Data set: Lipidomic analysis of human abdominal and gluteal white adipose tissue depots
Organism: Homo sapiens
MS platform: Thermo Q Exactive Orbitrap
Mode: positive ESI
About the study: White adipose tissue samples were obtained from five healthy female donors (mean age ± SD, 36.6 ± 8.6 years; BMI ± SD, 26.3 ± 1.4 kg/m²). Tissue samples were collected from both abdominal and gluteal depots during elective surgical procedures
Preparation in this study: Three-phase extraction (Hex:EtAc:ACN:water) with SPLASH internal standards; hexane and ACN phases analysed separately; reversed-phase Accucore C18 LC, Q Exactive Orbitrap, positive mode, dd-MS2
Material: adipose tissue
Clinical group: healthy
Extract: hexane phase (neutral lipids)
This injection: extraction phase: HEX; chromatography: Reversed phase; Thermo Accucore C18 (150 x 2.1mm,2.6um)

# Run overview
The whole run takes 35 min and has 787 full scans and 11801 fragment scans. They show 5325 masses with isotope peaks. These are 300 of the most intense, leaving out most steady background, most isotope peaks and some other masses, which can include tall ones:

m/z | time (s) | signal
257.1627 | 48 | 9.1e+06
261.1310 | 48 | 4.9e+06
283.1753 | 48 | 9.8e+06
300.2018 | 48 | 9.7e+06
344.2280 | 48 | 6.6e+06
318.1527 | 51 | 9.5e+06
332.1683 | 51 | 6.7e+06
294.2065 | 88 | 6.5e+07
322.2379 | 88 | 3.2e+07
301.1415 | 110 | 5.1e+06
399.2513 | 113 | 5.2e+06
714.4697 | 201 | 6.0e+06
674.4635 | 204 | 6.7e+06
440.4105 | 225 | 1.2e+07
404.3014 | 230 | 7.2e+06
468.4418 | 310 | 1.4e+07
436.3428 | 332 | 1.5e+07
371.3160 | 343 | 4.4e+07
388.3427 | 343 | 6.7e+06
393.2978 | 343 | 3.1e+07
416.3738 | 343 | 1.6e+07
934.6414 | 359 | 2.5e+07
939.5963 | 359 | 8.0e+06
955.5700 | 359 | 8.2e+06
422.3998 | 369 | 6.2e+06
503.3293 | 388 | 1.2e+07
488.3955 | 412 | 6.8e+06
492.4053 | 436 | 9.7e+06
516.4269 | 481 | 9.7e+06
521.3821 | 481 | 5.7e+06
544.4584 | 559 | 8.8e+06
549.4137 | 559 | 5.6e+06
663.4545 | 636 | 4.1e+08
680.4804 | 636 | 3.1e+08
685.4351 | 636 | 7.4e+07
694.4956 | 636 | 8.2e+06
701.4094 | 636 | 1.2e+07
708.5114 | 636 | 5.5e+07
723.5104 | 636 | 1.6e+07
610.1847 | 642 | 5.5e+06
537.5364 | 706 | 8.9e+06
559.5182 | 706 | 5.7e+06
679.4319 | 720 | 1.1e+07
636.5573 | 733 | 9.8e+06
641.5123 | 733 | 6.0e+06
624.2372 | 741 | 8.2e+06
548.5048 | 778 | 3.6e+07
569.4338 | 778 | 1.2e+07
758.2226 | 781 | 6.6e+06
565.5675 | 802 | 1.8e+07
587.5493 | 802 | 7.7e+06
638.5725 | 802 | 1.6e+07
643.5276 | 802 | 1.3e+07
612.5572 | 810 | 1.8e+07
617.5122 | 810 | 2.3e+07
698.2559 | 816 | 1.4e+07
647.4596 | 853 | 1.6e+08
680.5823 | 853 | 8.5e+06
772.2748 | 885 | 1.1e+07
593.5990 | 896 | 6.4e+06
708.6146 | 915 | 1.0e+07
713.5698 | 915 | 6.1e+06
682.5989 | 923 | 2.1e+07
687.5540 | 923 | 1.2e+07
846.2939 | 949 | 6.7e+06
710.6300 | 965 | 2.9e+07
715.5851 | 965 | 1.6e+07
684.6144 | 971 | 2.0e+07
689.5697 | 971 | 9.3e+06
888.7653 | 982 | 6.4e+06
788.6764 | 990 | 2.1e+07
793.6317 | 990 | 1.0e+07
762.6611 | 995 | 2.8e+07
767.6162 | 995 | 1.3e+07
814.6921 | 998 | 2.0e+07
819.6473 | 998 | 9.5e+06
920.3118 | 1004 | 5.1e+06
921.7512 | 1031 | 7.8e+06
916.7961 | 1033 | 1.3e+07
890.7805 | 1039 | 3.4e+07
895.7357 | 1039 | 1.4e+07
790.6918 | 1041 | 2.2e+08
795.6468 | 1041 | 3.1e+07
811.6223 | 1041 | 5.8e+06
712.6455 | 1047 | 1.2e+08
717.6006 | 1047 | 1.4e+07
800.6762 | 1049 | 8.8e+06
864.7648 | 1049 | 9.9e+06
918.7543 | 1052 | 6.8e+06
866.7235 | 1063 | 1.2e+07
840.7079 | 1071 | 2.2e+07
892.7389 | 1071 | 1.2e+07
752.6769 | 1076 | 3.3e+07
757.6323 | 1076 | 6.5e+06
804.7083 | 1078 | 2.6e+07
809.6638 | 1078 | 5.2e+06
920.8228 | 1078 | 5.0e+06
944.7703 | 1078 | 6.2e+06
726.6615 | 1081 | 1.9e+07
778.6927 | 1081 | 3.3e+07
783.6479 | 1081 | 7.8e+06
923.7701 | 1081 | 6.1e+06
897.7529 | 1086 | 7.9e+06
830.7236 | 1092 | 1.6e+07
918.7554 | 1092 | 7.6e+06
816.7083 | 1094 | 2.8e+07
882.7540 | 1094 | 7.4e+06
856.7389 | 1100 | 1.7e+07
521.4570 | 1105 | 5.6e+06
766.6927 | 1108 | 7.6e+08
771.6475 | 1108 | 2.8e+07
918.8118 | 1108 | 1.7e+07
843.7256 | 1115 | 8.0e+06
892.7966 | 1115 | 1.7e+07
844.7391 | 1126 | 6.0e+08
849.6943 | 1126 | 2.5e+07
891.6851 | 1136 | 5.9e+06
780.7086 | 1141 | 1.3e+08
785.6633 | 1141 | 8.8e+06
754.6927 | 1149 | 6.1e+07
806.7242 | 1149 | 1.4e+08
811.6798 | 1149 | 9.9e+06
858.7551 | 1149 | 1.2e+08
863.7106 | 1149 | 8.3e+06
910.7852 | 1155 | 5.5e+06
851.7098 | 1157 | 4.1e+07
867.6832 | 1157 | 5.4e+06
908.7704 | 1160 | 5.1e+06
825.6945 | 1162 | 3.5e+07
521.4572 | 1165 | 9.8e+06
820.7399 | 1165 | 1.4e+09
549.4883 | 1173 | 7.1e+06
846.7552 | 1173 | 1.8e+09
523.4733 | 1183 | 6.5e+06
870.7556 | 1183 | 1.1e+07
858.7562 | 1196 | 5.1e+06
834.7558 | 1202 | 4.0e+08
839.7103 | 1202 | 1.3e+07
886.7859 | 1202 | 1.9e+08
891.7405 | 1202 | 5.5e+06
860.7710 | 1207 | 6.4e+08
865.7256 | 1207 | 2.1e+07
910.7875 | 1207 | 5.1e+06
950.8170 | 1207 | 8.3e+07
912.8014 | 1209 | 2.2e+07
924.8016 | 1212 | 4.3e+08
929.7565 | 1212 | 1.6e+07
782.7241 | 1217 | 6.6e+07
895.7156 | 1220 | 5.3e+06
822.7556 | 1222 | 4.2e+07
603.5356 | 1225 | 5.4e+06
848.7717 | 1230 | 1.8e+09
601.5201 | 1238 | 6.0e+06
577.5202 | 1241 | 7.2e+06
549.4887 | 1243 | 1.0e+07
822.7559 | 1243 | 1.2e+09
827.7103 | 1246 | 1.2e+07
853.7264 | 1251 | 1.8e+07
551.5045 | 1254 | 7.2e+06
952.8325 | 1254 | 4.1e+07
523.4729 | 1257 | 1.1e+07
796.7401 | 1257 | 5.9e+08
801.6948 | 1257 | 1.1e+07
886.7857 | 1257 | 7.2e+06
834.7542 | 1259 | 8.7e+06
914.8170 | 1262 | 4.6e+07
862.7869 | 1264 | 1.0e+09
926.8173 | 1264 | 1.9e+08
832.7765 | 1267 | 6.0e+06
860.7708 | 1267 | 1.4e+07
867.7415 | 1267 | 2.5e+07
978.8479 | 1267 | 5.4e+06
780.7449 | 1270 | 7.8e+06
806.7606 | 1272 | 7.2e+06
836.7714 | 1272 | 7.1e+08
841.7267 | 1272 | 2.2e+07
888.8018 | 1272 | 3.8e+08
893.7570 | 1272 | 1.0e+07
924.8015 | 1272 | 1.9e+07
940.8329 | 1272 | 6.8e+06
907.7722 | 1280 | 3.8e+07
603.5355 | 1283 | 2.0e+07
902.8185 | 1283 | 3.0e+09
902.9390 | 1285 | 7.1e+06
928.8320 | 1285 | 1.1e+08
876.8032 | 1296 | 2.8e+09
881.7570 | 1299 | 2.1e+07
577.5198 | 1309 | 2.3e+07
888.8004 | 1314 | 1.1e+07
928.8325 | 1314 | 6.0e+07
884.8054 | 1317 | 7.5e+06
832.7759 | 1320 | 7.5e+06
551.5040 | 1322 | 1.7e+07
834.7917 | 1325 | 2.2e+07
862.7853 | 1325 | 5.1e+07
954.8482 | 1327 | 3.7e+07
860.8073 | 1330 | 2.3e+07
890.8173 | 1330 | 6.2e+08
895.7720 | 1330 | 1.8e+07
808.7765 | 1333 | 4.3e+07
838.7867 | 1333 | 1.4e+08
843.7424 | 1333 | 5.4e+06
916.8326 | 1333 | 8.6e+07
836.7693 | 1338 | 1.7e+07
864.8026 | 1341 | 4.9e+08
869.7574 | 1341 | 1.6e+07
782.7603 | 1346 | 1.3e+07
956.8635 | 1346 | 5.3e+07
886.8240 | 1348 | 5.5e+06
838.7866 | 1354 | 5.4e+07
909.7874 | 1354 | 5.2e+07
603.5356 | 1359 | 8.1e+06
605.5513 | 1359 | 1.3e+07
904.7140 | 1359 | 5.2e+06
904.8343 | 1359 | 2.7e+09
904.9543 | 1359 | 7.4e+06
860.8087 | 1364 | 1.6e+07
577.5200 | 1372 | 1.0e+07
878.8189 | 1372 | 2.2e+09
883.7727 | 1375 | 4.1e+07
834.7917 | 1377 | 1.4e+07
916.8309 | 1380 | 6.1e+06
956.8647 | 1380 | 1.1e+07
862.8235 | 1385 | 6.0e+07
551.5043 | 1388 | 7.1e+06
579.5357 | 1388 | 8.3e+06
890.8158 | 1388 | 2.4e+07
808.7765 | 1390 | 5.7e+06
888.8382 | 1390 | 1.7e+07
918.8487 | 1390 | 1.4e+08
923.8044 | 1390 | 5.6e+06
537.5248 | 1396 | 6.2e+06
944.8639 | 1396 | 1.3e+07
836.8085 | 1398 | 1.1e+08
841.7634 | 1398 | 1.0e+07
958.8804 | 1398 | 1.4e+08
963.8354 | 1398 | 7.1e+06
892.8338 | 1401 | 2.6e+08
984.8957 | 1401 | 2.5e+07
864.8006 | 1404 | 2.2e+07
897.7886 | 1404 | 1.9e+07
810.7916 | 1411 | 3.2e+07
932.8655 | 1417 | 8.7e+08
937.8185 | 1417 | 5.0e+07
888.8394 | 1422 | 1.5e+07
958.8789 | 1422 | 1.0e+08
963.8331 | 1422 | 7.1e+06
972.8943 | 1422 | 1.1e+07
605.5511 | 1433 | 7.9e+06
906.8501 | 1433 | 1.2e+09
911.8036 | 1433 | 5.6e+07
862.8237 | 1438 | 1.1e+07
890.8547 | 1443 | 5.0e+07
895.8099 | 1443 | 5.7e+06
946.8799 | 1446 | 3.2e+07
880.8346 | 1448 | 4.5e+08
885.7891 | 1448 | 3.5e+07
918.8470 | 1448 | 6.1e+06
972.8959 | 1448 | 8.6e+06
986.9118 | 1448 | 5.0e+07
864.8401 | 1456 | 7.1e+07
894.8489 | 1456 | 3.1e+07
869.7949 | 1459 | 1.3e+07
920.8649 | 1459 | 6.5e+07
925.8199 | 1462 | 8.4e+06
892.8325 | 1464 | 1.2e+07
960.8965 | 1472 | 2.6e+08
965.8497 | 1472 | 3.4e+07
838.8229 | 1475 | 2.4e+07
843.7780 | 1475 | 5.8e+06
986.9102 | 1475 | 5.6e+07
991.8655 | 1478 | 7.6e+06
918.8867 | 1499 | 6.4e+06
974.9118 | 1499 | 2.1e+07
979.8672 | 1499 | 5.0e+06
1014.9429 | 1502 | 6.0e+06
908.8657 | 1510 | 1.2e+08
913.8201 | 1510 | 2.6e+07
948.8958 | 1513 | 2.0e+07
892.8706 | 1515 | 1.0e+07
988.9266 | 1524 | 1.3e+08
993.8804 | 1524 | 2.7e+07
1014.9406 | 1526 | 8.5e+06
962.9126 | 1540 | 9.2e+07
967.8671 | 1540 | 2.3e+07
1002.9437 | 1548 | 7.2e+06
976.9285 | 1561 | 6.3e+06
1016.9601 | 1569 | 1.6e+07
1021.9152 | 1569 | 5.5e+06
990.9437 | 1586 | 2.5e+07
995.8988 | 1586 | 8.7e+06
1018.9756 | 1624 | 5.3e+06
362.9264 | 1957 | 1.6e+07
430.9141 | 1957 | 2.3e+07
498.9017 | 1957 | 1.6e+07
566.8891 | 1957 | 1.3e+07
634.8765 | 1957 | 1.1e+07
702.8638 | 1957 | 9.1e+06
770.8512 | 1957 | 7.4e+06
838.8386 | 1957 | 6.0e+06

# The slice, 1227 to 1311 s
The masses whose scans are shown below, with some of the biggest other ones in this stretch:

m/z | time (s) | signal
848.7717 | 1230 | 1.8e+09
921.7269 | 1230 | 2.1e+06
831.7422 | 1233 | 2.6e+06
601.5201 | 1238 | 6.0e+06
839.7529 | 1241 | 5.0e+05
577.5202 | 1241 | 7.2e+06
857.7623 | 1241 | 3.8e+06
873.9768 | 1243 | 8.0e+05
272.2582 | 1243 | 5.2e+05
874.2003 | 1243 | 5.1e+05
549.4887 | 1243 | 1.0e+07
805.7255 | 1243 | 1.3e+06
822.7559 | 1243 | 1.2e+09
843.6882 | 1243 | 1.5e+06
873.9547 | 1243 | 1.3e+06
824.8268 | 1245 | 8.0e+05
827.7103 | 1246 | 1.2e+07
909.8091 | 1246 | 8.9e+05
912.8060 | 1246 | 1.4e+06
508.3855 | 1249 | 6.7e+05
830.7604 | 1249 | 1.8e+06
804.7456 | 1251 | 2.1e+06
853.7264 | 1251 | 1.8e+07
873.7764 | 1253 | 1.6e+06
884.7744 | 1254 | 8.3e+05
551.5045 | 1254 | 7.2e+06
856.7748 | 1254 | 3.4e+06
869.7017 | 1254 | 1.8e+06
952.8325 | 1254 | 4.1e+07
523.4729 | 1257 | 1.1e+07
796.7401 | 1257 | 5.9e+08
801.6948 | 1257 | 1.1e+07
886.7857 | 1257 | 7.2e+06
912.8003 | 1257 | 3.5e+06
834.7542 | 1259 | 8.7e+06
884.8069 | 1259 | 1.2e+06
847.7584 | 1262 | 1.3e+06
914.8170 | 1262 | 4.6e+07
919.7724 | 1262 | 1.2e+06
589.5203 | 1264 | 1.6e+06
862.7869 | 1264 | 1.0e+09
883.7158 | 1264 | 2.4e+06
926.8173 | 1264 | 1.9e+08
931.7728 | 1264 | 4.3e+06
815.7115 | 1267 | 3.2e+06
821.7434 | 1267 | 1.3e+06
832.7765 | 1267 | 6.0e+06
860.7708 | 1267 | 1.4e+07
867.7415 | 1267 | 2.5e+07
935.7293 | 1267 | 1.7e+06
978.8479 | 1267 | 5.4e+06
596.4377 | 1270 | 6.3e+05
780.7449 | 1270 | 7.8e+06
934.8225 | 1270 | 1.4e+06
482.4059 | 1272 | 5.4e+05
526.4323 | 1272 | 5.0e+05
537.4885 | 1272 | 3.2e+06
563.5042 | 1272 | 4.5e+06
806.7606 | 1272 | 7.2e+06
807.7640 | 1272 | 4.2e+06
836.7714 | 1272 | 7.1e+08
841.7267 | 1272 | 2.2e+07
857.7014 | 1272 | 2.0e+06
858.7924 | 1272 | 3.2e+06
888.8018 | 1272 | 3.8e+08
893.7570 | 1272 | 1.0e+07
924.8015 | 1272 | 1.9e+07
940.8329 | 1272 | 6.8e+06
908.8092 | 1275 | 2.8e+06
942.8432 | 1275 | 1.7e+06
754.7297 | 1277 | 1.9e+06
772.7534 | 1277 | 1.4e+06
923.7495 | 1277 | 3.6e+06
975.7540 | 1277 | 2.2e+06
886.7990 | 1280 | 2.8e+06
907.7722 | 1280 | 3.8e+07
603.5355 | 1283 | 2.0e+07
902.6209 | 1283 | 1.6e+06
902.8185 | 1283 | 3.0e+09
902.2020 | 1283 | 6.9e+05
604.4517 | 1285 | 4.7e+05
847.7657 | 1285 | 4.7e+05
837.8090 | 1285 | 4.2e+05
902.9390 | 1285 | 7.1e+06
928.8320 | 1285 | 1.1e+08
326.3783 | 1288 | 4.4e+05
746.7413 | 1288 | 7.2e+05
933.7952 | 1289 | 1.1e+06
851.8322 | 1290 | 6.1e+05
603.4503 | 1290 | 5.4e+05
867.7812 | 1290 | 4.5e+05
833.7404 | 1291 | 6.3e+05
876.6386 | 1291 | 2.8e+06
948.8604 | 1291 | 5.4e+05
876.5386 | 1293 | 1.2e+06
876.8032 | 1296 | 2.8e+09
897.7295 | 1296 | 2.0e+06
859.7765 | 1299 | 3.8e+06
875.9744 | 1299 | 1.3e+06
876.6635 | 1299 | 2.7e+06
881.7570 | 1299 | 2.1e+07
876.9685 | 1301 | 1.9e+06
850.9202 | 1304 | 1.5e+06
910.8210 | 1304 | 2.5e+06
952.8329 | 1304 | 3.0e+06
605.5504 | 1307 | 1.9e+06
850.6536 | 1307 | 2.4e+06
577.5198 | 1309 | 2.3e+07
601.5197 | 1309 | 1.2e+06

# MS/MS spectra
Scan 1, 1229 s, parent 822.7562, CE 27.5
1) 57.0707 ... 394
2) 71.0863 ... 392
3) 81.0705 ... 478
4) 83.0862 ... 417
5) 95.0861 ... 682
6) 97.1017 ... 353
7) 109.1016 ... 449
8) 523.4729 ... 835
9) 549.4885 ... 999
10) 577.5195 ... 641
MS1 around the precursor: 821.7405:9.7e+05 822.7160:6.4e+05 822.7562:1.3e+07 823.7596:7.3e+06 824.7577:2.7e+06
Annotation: triacylglycerol; TG 48:1; C51H96O6; [M+NH4]+.
Fragment ions: 57.0707 C4H9+ | 71.0863 C5H11+ | 81.0705 C6H9+ | 83.0862 C6H11+ | 95.0861 C7H11+ | 97.1017 C7H13+ | 109.1016 C8H13+ | 523.4729 C33H63O4+ | 549.4885 C35H65O4+

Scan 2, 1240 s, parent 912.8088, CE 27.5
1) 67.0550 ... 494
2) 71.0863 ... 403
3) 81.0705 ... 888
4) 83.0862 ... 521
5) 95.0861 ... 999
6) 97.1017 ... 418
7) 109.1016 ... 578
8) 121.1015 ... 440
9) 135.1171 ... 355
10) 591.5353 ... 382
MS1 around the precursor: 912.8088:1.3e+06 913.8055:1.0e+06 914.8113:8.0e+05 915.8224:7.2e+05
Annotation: Fragments with one fitting formula: 109.1016 C8H13+, 97.1017 C7H13+, 95.0861 C7H11+, 83.0862 C6H11+, 81.0705 C6H9+, 71.0863 C5H11+, 67.0550 C5H7+.

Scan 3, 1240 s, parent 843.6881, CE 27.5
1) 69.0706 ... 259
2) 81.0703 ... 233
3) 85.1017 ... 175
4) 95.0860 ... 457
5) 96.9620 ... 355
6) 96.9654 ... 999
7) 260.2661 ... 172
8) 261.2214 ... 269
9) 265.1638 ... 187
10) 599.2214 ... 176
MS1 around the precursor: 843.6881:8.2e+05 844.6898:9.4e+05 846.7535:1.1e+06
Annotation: Elutes with scan 1, and the two masses fit one molecule, C51H96O6, as [M+NH4]+ there and [M+K]+ here. From this scan alone: Fragments with one fitting formula: 95.0860 C7H11+, 85.1017 C6H13+, 81.0703 C6H9+, 69.0706 C5H9+.

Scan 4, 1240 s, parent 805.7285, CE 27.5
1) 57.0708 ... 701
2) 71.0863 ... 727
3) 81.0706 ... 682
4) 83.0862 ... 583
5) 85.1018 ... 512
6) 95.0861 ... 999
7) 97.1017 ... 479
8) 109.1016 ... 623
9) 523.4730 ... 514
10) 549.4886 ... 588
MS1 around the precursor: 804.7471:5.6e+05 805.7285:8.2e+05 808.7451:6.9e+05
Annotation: Tentative composition C51H97O6+.
Fragment ions: 57.0708 C4H9+ | 71.0863 C5H11+ | 81.0706 C6H9+ | 83.0862 C6H11+ | 85.1018 C6H13+ | 95.0861 C7H11+ | 97.1017 C7H13+ | 109.1016 C8H13+ | 523.4730 C33H63O4+ | 549.4886 C35H65O4+

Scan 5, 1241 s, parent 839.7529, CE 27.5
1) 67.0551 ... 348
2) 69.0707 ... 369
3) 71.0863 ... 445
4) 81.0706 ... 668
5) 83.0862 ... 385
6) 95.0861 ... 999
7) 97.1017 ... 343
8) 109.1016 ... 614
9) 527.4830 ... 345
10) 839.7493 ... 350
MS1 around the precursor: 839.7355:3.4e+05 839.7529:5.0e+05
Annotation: Fragments with one fitting formula: 109.1016 C8H13+, 97.1017 C7H13+, 95.0861 C7H11+, 83.0862 C6H11+, 81.0706 C6H9+, 71.0863 C5H11+, 69.0707 C5H9+, 67.0551 C5H7+.

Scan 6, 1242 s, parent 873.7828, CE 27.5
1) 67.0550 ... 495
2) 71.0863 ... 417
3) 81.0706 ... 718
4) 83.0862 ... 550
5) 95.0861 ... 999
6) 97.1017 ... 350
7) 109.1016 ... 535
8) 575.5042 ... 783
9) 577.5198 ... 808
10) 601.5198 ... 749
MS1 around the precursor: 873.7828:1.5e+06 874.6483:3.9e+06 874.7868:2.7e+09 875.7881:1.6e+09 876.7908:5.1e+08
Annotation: Fragments with one fitting formula: 109.1016 C8H13+, 97.1017 C7H13+, 95.0861 C7H11+, 83.0862 C6H11+, 81.0706 C6H9+, 71.0863 C5H11+, 67.0550 C5H7+. The spectrum may be mixed.

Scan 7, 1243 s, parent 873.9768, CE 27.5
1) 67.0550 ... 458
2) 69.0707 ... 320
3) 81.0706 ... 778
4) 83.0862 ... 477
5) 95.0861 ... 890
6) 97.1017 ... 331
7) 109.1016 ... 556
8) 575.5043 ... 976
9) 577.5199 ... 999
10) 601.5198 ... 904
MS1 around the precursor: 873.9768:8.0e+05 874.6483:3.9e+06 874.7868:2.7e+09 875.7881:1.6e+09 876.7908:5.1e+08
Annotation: Fragments with one fitting formula: 109.1016 C8H13+, 97.1017 C7H13+, 95.0861 C7H11+, 83.0862 C6H11+, 81.0706 C6H9+, 69.0707 C5H9+, 67.0550 C5H7+. The spectrum may be mixed.

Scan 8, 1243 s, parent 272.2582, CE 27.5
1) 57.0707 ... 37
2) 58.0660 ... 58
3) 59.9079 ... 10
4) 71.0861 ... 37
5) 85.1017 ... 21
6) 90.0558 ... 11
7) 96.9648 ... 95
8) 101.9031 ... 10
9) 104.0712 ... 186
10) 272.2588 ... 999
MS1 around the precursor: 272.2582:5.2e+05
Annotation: C16H34NO2+; most likely C16H33NO2 as [M+H]+. No structure assigned. (p = 0.88). Class: Carboxylic acids and derivatives.
Fragment ions: 57.0707 C4H9+ | 58.0660 C3H8N+ | 71.0861 C5H11+ | 85.1017 C6H13+ | 90.0558 C3H8NO2+ | 104.0712 C4H10NO2+ | 272.2588 C16H34NO2+ precursor
Chance of each structure for C16H33NO2 [M+H]+: 48% 2-(Dodecyldimethylammonio)acetate, CCCCCCCCCCCC[N+](C)(C)CC(=O)[O-] | 52% not listed

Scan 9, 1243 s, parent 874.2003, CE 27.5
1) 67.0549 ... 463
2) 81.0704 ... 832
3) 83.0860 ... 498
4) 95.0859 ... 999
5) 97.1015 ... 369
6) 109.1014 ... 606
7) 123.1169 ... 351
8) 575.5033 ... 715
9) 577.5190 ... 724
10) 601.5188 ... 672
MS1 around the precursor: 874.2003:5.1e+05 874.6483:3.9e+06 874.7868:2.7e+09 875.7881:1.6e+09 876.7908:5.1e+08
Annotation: Fragments with one fitting formula: 109.1014 C8H13+, 97.1015 C7H13+, 95.0859 C7H11+, 83.0860 C6H11+, 81.0704 C6H9+, 67.0549 C5H7+. The spectrum may be mixed.

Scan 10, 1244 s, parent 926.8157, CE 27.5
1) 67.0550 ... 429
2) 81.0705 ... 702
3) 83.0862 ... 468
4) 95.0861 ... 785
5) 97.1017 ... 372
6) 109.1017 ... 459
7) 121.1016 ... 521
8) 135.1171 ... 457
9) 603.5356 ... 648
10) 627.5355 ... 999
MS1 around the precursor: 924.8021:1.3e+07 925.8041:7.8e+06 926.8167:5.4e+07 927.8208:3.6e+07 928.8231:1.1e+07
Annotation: Level 3: TG 56:5 | C59H104O6 | [M+NH4]+.
Fragment ions: 67.0550 C5H7+ | 81.0705 C6H9+ | 83.0862 C6H11+ | 95.0861 C7H11+ | 97.1017 C7H13+ | 109.1017 C8H13+ | 603.5356 C39H71O4+ | 627.5355 C41H71O4+

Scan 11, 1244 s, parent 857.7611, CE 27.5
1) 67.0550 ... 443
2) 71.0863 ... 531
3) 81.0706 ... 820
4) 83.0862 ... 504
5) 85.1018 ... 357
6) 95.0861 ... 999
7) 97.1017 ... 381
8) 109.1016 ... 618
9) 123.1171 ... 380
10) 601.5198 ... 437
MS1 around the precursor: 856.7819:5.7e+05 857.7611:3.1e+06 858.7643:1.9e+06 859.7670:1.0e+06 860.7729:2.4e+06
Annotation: C55H101O6+; most likely C55H100O6 as [M+H]+. No structure assigned. (p = 0.83).
Fragment ions: 67.0550 C5H7+ | 71.0863 C5H11+ | 81.0706 C6H9+ | 83.0862 C6H11+ | 85.1018 C6H13+ | 95.0861 C7H11+ | 97.1017 C7H13+ | 109.1016 C8H13+ | 601.5198 C39H69O4+

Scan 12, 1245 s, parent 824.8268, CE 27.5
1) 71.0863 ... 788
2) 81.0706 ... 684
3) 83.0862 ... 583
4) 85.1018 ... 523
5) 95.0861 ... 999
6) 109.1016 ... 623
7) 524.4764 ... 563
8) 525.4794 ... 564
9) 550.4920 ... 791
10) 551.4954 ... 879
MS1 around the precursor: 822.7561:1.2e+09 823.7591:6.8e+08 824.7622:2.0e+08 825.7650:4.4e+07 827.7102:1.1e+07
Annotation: Fragments with one fitting formula: 109.1016 C8H13+, 95.0861 C7H11+, 85.1018 C6H13+, 83.0862 C6H11+, 81.0706 C6H9+, 71.0863 C5H11+. The spectrum may be mixed.

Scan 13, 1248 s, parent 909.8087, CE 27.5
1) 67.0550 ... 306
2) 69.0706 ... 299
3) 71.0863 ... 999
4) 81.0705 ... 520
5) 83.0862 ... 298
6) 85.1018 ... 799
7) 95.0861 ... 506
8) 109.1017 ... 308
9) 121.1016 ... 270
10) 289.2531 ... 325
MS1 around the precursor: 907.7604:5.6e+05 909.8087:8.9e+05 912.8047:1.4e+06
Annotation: Tentative composition C59H106NO5+.

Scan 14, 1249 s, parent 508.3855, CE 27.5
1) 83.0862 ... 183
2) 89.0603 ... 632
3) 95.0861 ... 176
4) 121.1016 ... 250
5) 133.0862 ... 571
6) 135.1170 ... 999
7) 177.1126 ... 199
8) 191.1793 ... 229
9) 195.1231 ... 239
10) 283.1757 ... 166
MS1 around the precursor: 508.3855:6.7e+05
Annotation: C26H54NO8+; most likely C26H50O8 as [M+NH4]+. No structure assigned. (p = 0.76).
Fragment ions: 83.0862 C6H11+ | 89.0603 C4H9O2+ | 95.0861 C7H11+ | 133.0862 C6H13O3+ | 177.1126 C8H17O4+ | 191.1793 C14H23+ | 195.1231 C8H19O5+ | 283.1757 C12H27O7+

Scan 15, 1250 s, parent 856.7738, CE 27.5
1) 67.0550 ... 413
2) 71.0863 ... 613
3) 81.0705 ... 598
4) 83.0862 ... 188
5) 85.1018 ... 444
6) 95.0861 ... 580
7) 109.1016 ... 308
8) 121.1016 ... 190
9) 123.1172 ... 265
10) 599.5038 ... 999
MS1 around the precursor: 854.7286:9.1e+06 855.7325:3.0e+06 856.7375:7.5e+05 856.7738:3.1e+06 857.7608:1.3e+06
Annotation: Fragments with one fitting formula: 109.1016 C8H13+, 95.0861 C7H11+, 85.1018 C6H13+, 83.0862 C6H11+, 81.0705 C6H9+, 71.0863 C5H11+, 67.0550 C5H7+.

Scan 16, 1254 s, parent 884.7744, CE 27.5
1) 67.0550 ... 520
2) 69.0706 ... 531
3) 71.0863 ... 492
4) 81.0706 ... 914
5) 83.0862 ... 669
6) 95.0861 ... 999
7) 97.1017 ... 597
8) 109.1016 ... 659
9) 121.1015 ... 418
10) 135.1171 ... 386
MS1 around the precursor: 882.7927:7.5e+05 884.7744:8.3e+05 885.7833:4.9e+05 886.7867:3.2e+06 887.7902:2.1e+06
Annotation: Fragments with one fitting formula: 109.1016 C8H13+, 97.1017 C7H13+, 95.0861 C7H11+, 83.0862 C6H11+, 81.0706 C6H9+, 71.0863 C5H11+, 69.0706 C5H9+, 67.0550 C5H7+. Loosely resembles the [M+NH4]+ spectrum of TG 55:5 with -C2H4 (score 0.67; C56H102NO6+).

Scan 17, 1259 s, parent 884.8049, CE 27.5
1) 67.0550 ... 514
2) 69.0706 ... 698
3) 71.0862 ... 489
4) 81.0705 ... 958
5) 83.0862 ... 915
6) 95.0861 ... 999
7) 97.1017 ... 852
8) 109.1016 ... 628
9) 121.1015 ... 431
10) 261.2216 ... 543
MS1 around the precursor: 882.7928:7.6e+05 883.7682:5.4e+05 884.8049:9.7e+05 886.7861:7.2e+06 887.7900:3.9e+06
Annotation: Tentative composition C57H106NO5+.
Fragment ions: 67.0550 C5H7+ | 69.0706 C5H9+ | 71.0862 C5H11+ | 81.0705 C6H9+ | 83.0862 C6H11+ | 95.0861 C7H11+ | 97.1017 C7H13+ | 109.1016 C8H13+ | 261.2216 C18H29O+

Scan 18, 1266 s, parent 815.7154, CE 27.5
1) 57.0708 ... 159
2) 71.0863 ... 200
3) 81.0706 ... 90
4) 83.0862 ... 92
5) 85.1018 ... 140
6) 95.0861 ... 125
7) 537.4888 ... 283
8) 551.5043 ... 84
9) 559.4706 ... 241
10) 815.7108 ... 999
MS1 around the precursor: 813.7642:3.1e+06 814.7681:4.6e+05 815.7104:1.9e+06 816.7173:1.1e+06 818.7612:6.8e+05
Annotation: Fragments with one fitting formula: 95.0861 C7H11+, 85.1018 C6H13+, 83.0862 C6H11+, 81.0706 C6H9+, 71.0863 C5H11+.

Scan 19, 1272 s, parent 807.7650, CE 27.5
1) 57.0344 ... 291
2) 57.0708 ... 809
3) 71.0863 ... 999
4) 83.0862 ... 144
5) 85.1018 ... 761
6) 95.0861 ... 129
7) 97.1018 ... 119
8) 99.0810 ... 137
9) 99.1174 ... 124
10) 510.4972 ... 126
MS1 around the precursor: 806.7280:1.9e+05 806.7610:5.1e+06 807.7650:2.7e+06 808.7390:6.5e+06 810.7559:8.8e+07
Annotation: Tentative composition C51H100NO5+.

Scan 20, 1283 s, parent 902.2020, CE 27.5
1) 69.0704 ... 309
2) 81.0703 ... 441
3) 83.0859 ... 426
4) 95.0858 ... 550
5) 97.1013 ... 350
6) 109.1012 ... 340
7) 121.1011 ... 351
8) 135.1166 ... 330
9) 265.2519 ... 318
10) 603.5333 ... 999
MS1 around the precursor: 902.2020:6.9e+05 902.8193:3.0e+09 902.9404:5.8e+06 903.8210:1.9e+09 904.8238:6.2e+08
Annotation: Fragments with one fitting formula: 109.1012 C8H13+, 97.1013 C7H13+, 95.0858 C7H11+, 83.0859 C6H11+, 81.0703 C6H9+, 69.0704 C5H9+. The spectrum may be mixed.

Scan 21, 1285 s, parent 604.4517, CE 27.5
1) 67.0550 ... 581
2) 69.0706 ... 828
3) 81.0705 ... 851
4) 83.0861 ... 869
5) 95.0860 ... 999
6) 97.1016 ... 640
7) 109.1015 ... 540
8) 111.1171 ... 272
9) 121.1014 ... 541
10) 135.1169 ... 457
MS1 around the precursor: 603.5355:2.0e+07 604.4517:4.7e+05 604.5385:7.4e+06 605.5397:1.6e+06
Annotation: Ranked ion formulas (unconfirmed): C43H58NO+, score 0.59. Assuming C43H58NO+: fragment formulas: 111.1171 C8H15+, 109.1015 C8H13+, 97.1016 C7H13+, 95.0860 C7H11+, 83.0861 C6H11+, 81.0705 C6H9+, 69.0706 C5H9+, 67.0550 C5H7+. The spectrum may be mixed.

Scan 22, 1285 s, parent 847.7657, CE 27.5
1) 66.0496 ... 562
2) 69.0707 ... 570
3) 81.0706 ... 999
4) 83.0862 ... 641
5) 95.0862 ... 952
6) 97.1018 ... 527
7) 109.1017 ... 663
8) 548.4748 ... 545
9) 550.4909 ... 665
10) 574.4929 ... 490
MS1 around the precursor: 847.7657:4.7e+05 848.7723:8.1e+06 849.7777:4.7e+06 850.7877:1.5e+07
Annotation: Fragments with one fitting formula: 109.1017 C8H13+, 97.1018 C7H13+, 95.0862 C7H11+, 83.0862 C6H11+, 81.0706 C6H9+, 69.0707 C5H9+.

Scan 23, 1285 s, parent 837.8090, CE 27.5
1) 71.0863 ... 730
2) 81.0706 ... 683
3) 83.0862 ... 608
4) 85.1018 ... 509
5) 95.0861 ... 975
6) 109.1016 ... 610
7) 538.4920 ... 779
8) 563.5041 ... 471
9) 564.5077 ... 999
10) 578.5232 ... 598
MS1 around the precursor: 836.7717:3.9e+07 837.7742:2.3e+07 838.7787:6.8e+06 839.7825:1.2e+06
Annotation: Fragments with one fitting formula: 109.1016 C8H13+, 95.0861 C7H11+, 85.1018 C6H13+, 83.0862 C6H11+, 81.0706 C6H9+, 71.0863 C5H11+. The spectrum may be mixed.

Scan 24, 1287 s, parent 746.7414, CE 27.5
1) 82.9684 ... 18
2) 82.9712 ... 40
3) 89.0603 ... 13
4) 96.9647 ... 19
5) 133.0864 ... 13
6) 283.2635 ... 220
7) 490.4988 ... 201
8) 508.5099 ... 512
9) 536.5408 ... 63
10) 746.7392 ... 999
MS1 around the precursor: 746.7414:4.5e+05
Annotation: Ranked ion formulas (unconfirmed): C49H96NO3+, score 0.55. Assuming C49H96NO3+: fragment formulas: 536.5408 C35H70NO2+, 508.5099 C33H66NO2+, 490.4988 C33H64NO+, 283.2635 C18H35O2+.

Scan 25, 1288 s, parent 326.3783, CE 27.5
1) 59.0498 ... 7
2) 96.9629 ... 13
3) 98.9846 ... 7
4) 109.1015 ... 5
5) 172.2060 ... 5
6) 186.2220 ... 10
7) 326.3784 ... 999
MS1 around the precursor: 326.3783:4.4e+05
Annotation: Tentative composition C22H48N+.

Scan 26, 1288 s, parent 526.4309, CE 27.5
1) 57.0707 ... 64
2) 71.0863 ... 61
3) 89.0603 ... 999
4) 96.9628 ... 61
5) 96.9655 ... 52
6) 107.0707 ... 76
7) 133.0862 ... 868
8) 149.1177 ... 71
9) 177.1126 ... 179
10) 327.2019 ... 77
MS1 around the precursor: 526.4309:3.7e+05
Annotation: C27H60NO8+; most likely C27H56O8 as [M+NH4]+. No structure assigned. (p = 0.88). Class: Organooxygen compounds.
Fragment ions: 57.0707 C4H9+ | 71.0863 C5H11+ | 107.0707 C4H11O3+ | 149.1177 C7H17O3+ | 327.2019 C14H31O8+
Chance of each structure for C27H56O8 [M+NH4]+: 23% CCCCCCCCCCCCCOCCOCCOCCOCCOCCOCCOCCO | 7% CC(C)CCCCCCCCCCOCCOCCOCCOCCOCCOCCOCCO | 4% CCCCCCCCCCCC(C)OCCOCCOCCOCCOCCOCCOCCO (in silico) | 66% not listed

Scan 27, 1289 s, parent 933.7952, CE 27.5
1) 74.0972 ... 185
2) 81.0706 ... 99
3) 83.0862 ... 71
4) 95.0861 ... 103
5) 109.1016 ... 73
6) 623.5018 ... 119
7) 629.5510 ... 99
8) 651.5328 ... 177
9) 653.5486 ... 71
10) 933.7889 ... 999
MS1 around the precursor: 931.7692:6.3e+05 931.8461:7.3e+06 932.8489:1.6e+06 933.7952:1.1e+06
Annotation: Fragments with one fitting formula: 109.1016 C8H13+, 95.0861 C7H11+, 83.0862 C6H11+, 81.0706 C6H9+, 74.0972 C4H12N+.

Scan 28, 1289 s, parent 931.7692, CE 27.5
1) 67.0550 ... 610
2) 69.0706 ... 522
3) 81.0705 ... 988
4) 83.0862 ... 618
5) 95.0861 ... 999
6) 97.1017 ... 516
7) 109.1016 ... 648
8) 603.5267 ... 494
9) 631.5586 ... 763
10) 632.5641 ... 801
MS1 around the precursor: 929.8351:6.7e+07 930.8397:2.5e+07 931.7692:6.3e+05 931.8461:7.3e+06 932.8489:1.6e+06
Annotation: This mass peaks at the same time as that of scan 10, and together they fit one molecule, C59H104O6, as [M+NH4]+ there and [M+Na]+ here. That would make the ion C59H104NaO6+.
Fragment ions: 67.0550 C5H7+ | 69.0706 C5H9+ | 81.0705 C6H9+ | 83.0862 C6H11+ | 95.0861 C7H11+ | 97.1017 C7H13+ | 109.1016 C8H13+

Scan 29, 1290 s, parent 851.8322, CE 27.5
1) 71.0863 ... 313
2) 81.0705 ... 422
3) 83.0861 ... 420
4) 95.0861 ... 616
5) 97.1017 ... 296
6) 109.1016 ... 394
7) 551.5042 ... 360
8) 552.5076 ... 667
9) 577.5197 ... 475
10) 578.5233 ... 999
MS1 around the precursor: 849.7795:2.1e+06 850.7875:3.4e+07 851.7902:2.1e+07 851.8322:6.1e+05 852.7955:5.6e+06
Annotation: Fragments with one fitting formula: 109.1016 C8H13+, 97.1017 C7H13+, 95.0861 C7H11+, 83.0861 C6H11+, 81.0705 C6H9+, 71.0863 C5H11+. The spectrum may be mixed.

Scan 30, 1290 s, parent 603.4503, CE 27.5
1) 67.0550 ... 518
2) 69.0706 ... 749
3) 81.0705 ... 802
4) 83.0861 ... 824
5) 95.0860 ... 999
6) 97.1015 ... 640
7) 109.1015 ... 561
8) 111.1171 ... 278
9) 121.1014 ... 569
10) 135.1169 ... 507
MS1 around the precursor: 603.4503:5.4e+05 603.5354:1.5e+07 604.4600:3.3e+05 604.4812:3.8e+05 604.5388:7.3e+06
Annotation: Fragments with one fitting formula: 111.1171 C8H15+, 109.1015 C8H13+, 97.1015 C7H13+, 95.0860 C7H11+, 83.0861 C6H11+, 81.0705 C6H9+, 69.0706 C5H9+, 67.0550 C5H7+. The spectrum may be mixed.

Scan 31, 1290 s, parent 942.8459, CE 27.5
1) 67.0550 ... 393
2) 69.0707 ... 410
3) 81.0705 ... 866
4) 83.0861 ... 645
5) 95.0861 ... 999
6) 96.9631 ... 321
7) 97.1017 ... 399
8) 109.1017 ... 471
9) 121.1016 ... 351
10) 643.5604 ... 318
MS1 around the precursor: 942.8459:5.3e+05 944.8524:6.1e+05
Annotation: Tentative composition C60H112NO6+. (p = 0.80).
Fragment ions: 67.0550 C5H7+ | 69.0707 C5H9+ | 81.0705 C6H9+ | 83.0861 C6H11+ | 95.0861 C7H11+ | 97.1017 C7H13+ | 109.1017 C8H13+

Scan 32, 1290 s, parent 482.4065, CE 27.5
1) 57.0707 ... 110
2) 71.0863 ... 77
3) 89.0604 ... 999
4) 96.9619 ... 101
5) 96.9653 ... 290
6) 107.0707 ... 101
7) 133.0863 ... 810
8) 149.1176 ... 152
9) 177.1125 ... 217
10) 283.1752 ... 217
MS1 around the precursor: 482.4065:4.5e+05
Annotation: C25H56NO7+; most likely C25H52O7 as [M+NH4]+. No structure assigned. (p = 0.87).
Fragment ions: 57.0707 C4H9+ | 71.0863 C5H11+ | 107.0707 C4H11O3+ | 149.1176 C7H17O3+
Chance of each structure for C25H52O7 [M+NH4]+: 15% CCCCCCCCCCCCCOCCOCCOCCOCCOCCOCCO | 6% CCCCCCCCCCCC(C)OCCOCCOCCOCCOCCOCCO (in silico) | 79% not listed

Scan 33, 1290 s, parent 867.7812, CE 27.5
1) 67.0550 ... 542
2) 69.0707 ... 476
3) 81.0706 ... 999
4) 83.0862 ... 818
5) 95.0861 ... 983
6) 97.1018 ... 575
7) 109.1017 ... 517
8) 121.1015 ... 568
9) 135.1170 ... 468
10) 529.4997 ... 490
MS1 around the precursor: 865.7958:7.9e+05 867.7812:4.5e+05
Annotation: Tentative composition C57H103O5+. Another ion of the same compound would help confirm this. (p = 0.77).
Fragment ions: 67.0550 C5H7+ | 69.0707 C5H9+ | 81.0706 C6H9+ | 83.0862 C6H11+ | 95.0861 C7H11+ | 97.1018 C7H13+ | 109.1017 C8H13+ | 529.4997 C36H65O2+

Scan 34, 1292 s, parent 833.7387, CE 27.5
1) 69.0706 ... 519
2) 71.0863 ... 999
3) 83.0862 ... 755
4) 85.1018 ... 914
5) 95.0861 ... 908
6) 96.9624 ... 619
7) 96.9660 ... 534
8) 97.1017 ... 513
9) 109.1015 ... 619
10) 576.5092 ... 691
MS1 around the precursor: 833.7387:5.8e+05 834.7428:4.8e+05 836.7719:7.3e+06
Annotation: Fragments with one fitting formula: 109.1015 C8H13+, 97.1017 C7H13+, 95.0861 C7H11+, 85.1018 C6H13+, 83.0862 C6H11+, 71.0863 C5H11+, 69.0706 C5H9+.

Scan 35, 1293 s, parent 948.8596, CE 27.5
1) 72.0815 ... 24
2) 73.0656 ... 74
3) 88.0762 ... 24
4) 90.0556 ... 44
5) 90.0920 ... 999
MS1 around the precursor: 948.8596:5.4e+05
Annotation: Fragments with one fitting formula: 90.0920 C4H12NO+, 73.0656 C4H9O+.

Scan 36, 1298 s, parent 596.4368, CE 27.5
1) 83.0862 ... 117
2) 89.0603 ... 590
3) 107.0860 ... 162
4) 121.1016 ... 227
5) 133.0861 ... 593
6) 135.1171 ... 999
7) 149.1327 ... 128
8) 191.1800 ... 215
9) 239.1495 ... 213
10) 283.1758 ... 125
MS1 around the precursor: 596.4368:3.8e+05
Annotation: Tentative composition C30H62NO10+. (p = 0.52).
Fragment ions: 83.0862 C6H11+ | 89.0603 C4H9O2+ | 107.0860 C8H11+ | 133.0861 C6H13O3+ | 149.1327 C11H17+ | 191.1800 C14H23+ | 239.1495 C10H23O6+ | 283.1758 C12H27O7+

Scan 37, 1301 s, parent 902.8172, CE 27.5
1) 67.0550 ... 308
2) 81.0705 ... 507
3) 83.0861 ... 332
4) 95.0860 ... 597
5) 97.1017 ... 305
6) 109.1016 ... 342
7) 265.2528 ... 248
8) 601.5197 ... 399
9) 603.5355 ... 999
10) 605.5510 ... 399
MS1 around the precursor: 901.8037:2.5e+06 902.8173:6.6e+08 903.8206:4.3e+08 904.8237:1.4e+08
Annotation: Lipid: TG 54:3 (C57H104O6, [M+NH4]+). Only the total of carbons and double bonds is known.
Fragment ions: 67.0550 C5H7+ | 81.0705 C6H9+ | 83.0861 C6H11+ | 95.0860 C7H11+ | 97.1017 C7H13+ | 109.1016 C8H13+ | 601.5197 C39H69O4+ | 603.5355 C39H71O4+ | 605.5510 C39H73O4+

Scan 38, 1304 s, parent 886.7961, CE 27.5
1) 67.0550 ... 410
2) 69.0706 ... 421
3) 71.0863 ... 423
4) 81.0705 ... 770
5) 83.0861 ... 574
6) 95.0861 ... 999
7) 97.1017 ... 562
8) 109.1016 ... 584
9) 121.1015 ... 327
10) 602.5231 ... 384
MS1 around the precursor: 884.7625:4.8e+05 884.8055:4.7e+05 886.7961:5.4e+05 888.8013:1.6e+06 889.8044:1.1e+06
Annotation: Tentative composition C57H105O6+.

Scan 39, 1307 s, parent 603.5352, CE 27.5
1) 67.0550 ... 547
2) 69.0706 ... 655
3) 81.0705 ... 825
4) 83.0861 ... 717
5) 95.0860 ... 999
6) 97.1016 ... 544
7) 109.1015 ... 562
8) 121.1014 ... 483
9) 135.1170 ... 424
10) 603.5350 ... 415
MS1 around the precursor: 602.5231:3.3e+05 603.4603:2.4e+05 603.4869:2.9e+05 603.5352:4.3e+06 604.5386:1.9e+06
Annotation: Appears at about the same time as scan 37, whose fragments include this mass, so it may be a piece broken off in the ion source. From this scan alone: Ion formula C39H71O4+; adduct and structure open. (p = 1.00). Class: Glycerolipids.
Fragment ions: 67.0550 C5H7+ | 69.0706 C5H9+ | 81.0705 C6H9+ | 83.0861 C6H11+ | 95.0860 C7H11+ | 97.1016 C7H13+ | 109.1015 C8H13+ | 603.5350 C39H71O4+ precursor

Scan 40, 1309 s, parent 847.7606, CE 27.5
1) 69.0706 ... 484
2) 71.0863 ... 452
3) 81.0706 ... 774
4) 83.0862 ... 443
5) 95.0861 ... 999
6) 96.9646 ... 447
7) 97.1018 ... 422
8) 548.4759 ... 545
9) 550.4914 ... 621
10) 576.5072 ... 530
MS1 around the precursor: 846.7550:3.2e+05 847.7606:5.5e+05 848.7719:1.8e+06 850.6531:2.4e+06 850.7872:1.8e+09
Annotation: Tentative composition C53H100NO6+.

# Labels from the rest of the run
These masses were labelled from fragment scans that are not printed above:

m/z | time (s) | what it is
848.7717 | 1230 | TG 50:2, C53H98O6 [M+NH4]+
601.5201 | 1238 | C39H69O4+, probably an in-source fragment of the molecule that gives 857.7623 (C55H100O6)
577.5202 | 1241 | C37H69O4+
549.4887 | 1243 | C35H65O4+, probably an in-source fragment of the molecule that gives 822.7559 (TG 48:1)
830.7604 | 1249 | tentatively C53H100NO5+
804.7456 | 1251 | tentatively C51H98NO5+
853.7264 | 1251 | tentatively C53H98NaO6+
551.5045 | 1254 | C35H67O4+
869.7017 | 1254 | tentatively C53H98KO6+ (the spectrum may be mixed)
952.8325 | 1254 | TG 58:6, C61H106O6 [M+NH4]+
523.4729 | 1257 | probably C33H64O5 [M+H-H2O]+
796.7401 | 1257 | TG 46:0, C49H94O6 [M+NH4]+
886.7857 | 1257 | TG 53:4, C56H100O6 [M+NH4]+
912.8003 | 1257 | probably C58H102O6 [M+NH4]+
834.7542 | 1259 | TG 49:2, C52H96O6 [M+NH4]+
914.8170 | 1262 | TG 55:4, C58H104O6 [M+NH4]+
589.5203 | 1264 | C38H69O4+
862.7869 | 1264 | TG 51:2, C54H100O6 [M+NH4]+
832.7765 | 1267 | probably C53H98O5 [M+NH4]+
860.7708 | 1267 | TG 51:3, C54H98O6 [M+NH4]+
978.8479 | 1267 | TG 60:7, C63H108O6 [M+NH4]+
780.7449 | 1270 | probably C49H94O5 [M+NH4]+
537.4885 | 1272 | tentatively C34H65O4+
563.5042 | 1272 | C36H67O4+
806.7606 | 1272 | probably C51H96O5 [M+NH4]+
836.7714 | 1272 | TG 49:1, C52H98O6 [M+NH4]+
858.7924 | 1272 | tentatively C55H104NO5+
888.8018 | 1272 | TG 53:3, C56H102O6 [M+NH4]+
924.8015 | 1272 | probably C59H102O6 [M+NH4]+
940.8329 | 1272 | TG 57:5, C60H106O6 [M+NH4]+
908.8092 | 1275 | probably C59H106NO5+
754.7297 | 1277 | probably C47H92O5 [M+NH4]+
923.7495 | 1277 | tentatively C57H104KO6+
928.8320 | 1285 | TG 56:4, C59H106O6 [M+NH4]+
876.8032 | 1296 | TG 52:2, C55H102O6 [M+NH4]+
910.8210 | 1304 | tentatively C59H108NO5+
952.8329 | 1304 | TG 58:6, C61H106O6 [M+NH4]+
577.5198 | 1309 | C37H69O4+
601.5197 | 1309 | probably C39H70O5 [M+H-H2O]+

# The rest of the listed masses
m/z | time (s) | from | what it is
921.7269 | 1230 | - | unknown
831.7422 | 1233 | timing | probably [M+H]+ of the molecule that gives 848.7717 (TG 50:2)
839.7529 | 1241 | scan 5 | unknown
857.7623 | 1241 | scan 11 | probably C55H100O6 [M+H]+
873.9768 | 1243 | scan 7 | unknown
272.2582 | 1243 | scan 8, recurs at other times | probably C16H33NO2 [M+H]+ (perhaps background, or a peak's tail)
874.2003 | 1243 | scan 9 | unknown
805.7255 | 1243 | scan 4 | tentatively C51H97O6+
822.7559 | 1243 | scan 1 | TG 48:1, C51H96O6 [M+NH4]+
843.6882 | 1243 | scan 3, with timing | probably [M+K]+ of the molecule that gives 822.7559 (TG 48:1)
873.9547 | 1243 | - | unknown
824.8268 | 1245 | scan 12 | unknown
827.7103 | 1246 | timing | probably [M+Na]+ of the molecule that gives 822.7559 (TG 48:1)
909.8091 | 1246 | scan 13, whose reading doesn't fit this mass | unknown
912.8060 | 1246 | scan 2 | unknown
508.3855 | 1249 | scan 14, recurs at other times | probably C26H50O8 [M+NH4]+ (perhaps background, or a peak's tail)
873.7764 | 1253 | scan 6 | unknown
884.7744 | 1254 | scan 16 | unknown
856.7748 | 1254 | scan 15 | unknown
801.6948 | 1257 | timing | probably [M+Na]+ of the molecule that gives 796.7401 (TG 46:0)
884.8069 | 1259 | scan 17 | tentatively C57H106NO5+
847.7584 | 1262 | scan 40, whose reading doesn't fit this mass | unknown
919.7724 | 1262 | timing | probably [M+Na]+ of the molecule that gives 914.8170 (TG 55:4)
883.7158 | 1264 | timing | probably [M+K]+ of the molecule that gives 862.7869 (TG 51:2)
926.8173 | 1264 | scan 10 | TG 56:5, C59H104O6 [M+NH4]+
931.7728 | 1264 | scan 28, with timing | probably [M+Na]+ of the molecule that gives 926.8173 (TG 56:5)
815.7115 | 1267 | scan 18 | unknown
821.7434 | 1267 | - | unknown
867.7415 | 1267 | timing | probably [M+Na]+ of the molecule that gives 862.7869 (TG 51:2)
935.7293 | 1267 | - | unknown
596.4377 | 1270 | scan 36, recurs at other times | tentatively C30H62NO10+ (perhaps background, or a peak's tail)
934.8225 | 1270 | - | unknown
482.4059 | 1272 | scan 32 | probably C25H52O7 [M+NH4]+
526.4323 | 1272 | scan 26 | probably C27H56O8 [M+NH4]+
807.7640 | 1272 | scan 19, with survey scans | probably an isotope peak of 806.7606
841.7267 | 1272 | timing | probably [M+Na]+ of the molecule that gives 836.7714 (TG 49:1)
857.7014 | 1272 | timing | probably [M+K]+ of the molecule that gives 836.7714 (TG 49:1)
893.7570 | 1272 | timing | probably [M+Na]+ of the molecule that gives 888.8018 (TG 53:3)
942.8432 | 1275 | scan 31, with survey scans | probably an isotope peak of 940.8329, and not the ion that its scan alone suggests
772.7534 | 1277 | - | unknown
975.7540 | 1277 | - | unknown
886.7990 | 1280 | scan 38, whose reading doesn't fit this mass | unknown
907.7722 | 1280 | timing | probably [M+Na]+ of the molecule that gives 902.8185 (TG 54:3)
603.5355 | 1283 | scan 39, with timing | C39H71O4+, probably an in-source fragment of the molecule that gives 902.8185 (TG 54:3)
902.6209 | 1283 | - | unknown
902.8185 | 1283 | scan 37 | TG 54:3, C57H104O6 [M+NH4]+
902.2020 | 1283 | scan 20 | unknown
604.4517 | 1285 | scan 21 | unknown
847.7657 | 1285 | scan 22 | unknown
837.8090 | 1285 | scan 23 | unknown
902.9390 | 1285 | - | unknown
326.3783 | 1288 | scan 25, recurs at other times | tentatively C22H48N+ (perhaps background, or a peak's tail)
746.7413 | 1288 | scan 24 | unknown
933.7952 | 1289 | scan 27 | unknown
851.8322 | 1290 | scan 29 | unknown
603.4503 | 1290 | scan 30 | unknown
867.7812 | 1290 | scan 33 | tentatively C57H103O5+
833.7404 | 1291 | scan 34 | unknown
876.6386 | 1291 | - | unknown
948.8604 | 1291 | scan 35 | unknown
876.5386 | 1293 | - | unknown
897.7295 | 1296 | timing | probably [M+K]+ of the molecule that gives 876.8032 (TG 52:2)
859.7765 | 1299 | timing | probably [M+H]+ of the molecule that gives 876.8032 (TG 52:2)
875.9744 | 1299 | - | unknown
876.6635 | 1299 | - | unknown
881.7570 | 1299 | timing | probably [M+Na]+ of the molecule that gives 876.8032 (TG 52:2)
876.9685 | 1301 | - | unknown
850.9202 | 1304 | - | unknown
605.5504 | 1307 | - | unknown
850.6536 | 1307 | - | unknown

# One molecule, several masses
- At 1230 s, 2 masses probably come from one molecule, TG 50:2 (C53H98O6): 848.7717 [M+NH4]+ and 831.7422 [M+H]+.
- At 1241 s, 2 masses probably come from one molecule, C55H100O6: 857.7623 [M+H]+ and 601.5201 fragment.
- At 1243 s, 4 masses probably come from one molecule, TG 48:1 (C51H96O6): 822.7559 [M+NH4]+, 827.7103 [M+Na]+, 843.6882 [M+K]+ and 549.4887 fragment.
- At 1257 s, 2 masses probably come from one molecule, TG 46:0 (C49H94O6): 796.7401 [M+NH4]+ and 801.6948 [M+Na]+.
- At 1262 s, 2 masses probably come from one molecule, TG 55:4 (C58H104O6): 914.8170 [M+NH4]+ and 919.7724 [M+Na]+.
- At 1264 s, 2 masses probably come from one molecule, TG 56:5 (C59H104O6): 926.8173 [M+NH4]+ and 931.7728 [M+Na]+.
- At 1264 s, 3 masses probably come from one molecule, TG 51:2 (C54H100O6): 862.7869 [M+NH4]+, 867.7415 [M+Na]+ and 883.7158 [M+K]+.
- At 1272 s, 3 masses probably come from one molecule, TG 49:1 (C52H98O6): 836.7714 [M+NH4]+, 841.7267 [M+Na]+ and 857.7014 [M+K]+.
- At 1272 s, 2 masses probably come from one molecule, TG 53:3 (C56H102O6): 888.8018 [M+NH4]+ and 893.7570 [M+Na]+.
- At 1283 s, 3 masses probably come from one molecule, TG 54:3 (C57H104O6): 902.8185 [M+NH4]+, 907.7722 [M+Na]+ and 603.5355 fragment.
- At 1296 s, 4 masses probably come from one molecule, TG 52:2 (C55H102O6): 876.8032 [M+NH4]+, 859.7765 [M+H]+, 881.7570 [M+Na]+ and 897.7295 [M+K]+.